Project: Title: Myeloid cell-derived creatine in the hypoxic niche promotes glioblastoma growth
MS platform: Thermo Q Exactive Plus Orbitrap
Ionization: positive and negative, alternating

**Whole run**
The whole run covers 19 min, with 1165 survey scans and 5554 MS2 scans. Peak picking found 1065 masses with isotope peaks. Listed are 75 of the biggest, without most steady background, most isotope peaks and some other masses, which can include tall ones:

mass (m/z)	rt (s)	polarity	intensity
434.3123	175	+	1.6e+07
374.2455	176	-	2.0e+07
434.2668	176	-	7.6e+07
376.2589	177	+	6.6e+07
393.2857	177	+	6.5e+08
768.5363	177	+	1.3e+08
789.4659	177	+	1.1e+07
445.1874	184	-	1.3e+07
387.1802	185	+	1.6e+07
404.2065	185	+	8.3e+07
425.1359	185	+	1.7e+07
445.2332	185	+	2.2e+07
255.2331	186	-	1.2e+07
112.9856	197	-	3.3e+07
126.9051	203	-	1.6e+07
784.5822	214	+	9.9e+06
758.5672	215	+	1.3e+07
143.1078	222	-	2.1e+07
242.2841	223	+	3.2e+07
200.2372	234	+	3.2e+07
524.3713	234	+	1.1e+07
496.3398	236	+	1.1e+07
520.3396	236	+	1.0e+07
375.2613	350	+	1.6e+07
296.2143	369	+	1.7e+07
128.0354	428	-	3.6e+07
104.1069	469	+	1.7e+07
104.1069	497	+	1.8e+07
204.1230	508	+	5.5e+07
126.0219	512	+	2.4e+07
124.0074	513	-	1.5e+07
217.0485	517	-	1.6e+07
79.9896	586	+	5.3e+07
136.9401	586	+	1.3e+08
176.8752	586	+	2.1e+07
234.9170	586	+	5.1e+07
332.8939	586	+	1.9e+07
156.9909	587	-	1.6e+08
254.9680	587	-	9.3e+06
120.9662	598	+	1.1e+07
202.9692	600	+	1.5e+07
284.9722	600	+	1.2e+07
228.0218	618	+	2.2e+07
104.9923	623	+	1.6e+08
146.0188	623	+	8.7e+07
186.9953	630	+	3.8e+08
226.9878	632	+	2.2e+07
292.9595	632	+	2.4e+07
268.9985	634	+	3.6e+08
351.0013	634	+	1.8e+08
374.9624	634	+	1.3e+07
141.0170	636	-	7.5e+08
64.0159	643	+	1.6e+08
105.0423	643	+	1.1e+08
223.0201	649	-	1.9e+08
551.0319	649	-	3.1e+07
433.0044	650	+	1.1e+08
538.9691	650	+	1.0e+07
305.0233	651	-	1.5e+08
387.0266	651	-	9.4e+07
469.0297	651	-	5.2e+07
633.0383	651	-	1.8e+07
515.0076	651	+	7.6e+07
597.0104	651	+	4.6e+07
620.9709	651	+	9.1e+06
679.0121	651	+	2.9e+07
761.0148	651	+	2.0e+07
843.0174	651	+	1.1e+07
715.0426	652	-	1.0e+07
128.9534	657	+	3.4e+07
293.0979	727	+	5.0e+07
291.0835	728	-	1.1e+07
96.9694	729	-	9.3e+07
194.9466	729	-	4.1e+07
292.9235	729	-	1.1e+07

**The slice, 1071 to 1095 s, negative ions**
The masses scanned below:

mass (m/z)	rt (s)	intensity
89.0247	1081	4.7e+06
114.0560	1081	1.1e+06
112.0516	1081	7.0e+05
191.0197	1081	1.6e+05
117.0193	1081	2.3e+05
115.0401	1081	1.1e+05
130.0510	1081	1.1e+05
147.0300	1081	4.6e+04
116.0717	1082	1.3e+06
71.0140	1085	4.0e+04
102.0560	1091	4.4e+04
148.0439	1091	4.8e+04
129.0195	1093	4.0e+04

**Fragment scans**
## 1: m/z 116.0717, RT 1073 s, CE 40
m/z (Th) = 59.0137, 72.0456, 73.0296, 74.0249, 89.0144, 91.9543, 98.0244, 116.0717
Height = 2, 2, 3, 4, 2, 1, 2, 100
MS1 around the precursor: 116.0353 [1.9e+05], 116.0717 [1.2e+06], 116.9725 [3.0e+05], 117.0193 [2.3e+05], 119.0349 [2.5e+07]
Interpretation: The ion is C5H10NO2-. (p = 1.00). Likely class: Carboxylic acids and derivatives.
Peak formulas, by exact mass: 59.0137 C2H3O2- (loss of C3H7N); 72.0456 C3H6NO- (loss of C2H4O); 73.0296 C3H5O2- (loss of C2H5N); 74.0249 C2H4NO2- (loss of C3H6); 116.0717 C5H10NO2- precursor

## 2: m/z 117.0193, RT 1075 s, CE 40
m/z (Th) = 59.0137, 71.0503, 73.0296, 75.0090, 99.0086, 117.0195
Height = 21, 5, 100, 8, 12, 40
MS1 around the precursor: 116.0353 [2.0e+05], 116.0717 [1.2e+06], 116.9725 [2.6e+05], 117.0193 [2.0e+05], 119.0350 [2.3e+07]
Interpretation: The ion is C4H5O4-. (p = 1.00).
Peak formulas, by exact mass: 59.0137 C2H3O2- (loss of C2H2O2); 73.0296 C3H5O2- (loss of CO2); 75.0090 C2H3O3- (loss of C2H2O); 99.0086 C4H3O3- (loss of H2O); 117.0195 C4H5O4- precursor

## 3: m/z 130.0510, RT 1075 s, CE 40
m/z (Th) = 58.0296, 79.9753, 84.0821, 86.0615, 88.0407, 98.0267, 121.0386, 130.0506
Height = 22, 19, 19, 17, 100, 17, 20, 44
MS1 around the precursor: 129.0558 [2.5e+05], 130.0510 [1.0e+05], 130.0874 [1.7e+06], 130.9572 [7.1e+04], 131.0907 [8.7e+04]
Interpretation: Ion C5H8NO3-, likely [M-H]- of C5H9NO3; structure open. (p = 0.95).
Peak formulas, by exact mass: 58.0296 C2H4NO- (loss of C3H4O2); 86.0615 C4H8NO- (loss of CO2); 88.0407 C3H6NO2- (loss of C2H2O); 130.0506 C5H8NO3- precursor
Ranked candidates for C5H9NO3 [M-H]-: N-acetylalanine, CC(=O)NC(C)C(=O)O 0.24; N-Acetyl-beta-alanine, CC(=O)NCCC(=O)O 0.17; other 0.59

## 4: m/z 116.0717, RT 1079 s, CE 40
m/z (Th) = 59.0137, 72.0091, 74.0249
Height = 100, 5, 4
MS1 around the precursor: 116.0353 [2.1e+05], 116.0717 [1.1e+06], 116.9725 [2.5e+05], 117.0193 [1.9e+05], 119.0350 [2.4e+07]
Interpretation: The ion is C5H10NO2-. (p = 0.99).
Peak formulas, by exact mass: 59.0137 C2H3O2- (loss of C3H7N); 72.0091 C2H2NO2- (loss of C3H8); 74.0249 C2H4NO2- (loss of C3H6)

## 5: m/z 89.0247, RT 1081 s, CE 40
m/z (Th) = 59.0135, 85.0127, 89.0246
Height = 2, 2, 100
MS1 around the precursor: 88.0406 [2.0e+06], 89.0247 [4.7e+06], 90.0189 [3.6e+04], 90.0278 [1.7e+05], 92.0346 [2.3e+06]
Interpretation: Ion C3H5O3-, likely [M-H]- of C3H6O3; structure open. This scan alone may not settle the call. (p = 0.75).
Peak formulas, by exact mass: 59.0135 C2H3O2- (loss of CH2O); 89.0246 C3H5O3- precursor
Ranked candidates for C3H6O3 [M-H]-: Glyceraldehyde, O=CC(O)CO 0.21; Lactic acid, CC(O)C(=O)O 0.04; 1,1-dihydroxypropan-2-one, CC(=O)C(O)O 0.03; other 0.72

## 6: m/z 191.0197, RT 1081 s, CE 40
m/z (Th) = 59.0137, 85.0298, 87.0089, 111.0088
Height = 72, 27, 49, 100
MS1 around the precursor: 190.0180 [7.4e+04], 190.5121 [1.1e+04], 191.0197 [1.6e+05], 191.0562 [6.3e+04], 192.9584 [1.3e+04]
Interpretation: Citric acid, O=C(O)CC(O)(CC(=O)O)C(=O)O; C6H8O7, [M-H]-. No standard was run. (p = 0.92).
Peak formulas, by exact mass: 59.0137 C2H3O2- acetate or sugar cross-ring ion; 85.0298 C4H5O2-; 87.0089 C3H3O3-; 111.0088 C5H3O3- (loss of CH4O4)
Ranked candidates for C6H8O7 [M-H]-: Citric acid, O=C(O)CC(O)(CC(=O)O)C(=O)O 0.92; other 0.08

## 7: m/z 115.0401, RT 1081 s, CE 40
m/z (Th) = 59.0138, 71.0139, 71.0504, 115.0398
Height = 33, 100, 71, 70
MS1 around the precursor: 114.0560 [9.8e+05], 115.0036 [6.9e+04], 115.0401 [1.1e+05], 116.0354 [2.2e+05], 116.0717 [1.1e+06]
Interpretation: Ion C5H7O3-, likely [M-H]- of C5H8O3; structure open. (p = 0.95).
Peak formulas, by exact mass: 59.0138 C2H3O2- (loss of C3H4O); 71.0139 C3H3O2- (loss of C2H4O); 71.0504 C4H7O- (loss of CO2); 115.0398 C5H7O3- precursor
Ranked candidates for C5H8O3 [M-H]-: 5-oxopentanoate, O=CCCCC(=O)O 0.22; other 0.78

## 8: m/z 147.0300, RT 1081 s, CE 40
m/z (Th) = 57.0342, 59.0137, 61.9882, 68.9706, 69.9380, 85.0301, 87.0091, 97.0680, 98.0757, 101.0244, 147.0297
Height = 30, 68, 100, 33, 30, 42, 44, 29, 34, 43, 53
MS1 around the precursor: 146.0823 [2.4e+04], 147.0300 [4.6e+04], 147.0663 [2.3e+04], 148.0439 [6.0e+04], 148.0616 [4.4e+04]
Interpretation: The ion is C5H7O5-. (p = 1.00).
Peak formulas, by exact mass: 57.0342 C3H5O- (loss of C2H2O4); 59.0137 C2H3O2- (loss of C3H4O3); 85.0301 C4H5O2- (loss of CH2O3); 87.0091 C3H3O3- (loss of C2H4O2); 101.0244 C4H5O3- (loss of CH2O2); 147.0297 C5H7O5- precursor

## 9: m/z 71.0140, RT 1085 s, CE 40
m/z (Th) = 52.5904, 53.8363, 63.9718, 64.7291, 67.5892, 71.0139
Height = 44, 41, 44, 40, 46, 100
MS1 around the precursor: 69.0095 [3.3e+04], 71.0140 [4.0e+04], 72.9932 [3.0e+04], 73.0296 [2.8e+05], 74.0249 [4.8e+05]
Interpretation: The ion is C3H3O2-. This ion alone may not settle the call. Much of the strong signal is not assigned to this ion.

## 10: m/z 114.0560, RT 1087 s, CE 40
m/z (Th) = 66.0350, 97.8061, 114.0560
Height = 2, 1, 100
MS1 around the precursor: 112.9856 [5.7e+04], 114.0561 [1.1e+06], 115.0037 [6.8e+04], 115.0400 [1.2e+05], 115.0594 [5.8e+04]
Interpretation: Ion C5H8NO2-, likely [M-H]- of C5H9NO2; structure open. This scan alone may not settle the call. (p = 0.83).
Peak formulas, by exact mass: 66.0350 C4H4N- (loss of CH4O2); 114.0560 C5H8NO2- precursor

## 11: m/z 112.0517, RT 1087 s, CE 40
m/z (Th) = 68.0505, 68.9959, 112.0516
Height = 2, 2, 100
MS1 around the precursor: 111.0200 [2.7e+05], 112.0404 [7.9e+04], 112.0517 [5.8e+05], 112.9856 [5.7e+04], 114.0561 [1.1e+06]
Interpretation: Ion C4H6N3O-, likely [M-H]- of C4H7N3O; structure open.

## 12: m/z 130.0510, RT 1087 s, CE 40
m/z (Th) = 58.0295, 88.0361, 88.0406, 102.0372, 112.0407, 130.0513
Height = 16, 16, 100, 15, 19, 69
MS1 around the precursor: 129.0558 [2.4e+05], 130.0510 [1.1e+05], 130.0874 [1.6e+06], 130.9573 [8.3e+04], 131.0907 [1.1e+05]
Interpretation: Ion C5H8NO3-, likely [M-H]- of C5H9NO3; structure open. (p = 0.77) The spectrum may be mixed.
Peak formulas, by exact mass: 58.0295 C2H4NO- (loss of C3H4O2); 88.0406 C3H6NO2- (loss of C2H2O); 112.0407 C5H6NO2- (loss of H2O); 130.0513 C5H8NO3- precursor
Ranked candidates for C5H9NO3 [M-H]-: N-Acetyl-beta-alanine, CC(=O)NCCC(=O)O 0.37; glutaramic acid, NC(=O)CCCC(=O)O 0.07; O=C(O)CC[N+]1([O-])CC1 (in silico) 0.03; other 0.53

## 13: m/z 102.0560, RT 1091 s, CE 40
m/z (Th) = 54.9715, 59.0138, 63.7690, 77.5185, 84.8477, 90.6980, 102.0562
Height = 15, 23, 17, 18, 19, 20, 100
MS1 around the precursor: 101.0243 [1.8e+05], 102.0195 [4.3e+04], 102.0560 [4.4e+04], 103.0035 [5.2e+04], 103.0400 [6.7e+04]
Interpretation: The ion is C4H8NO2-. This scan alone may not settle the call.

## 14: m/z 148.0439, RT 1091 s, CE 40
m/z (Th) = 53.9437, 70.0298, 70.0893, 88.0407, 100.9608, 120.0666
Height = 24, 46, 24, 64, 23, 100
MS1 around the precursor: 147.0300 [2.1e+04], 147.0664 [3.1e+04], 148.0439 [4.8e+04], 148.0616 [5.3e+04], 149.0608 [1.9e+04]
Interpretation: The ion is C5H10NO2S-. Much of the strong signal is not assigned to this ion. The spectrum may be mixed.

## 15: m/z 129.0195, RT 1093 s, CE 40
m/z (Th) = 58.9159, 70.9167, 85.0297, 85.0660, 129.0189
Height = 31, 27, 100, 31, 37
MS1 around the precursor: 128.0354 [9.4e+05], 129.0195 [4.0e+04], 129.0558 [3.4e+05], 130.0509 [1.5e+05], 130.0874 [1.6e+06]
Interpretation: Ion C5H5O4-, likely [M-H]- of C5H6O4; structure open. (p = 0.81) The spectrum may be mixed.
Peak formulas, by exact mass: 85.0297 C4H5O2- (loss of CO2); 129.0189 C5H5O4- precursor
Ranked candidates for C5H6O4 [M-H]-: Itaconic acid, C=C(CC(=O)O)C(=O)O 0.27; 3-(oxiran-2-yl)-3-oxopropanoic acid, O=C(O)CC(=O)C1CO1 0.05; other 0.68

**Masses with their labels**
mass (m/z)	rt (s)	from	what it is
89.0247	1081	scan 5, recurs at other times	probably C3H6O3 [M-H]- (perhaps background, or a peak's tail)
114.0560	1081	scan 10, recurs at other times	probably C5H9NO2 [M-H]- (perhaps background, or a peak's tail)
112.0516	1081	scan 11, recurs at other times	probably C4H7N3O [M-H]- (perhaps background, or a peak's tail)
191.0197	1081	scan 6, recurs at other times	Citric acid, C6H8O7 [M-H]- (perhaps background, or a peak's tail)
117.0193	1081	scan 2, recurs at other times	C4H5O4- (perhaps background, or a peak's tail)
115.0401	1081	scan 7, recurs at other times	probably C5H8O3 [M-H]- (perhaps background, or a peak's tail)
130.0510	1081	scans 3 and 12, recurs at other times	probably C5H9NO3 [M-H]- (perhaps background, or a peak's tail)
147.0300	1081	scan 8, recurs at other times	C5H7O5- (perhaps background, or a peak's tail)
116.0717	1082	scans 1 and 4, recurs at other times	C5H10NO2- (perhaps background, or a peak's tail)
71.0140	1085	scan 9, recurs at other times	probably C3H3O2- (the spectrum may be mixed) (perhaps background, or a peak's tail)
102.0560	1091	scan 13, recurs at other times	probably C4H8NO2- (perhaps background, or a peak's tail)
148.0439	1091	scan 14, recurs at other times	probably C5H10NO2S- (the spectrum may be mixed) (perhaps background, or a peak's tail)
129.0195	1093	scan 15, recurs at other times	probably C5H6O4 [M-H]- (the spectrum may be mixed) (perhaps background, or a peak's tail)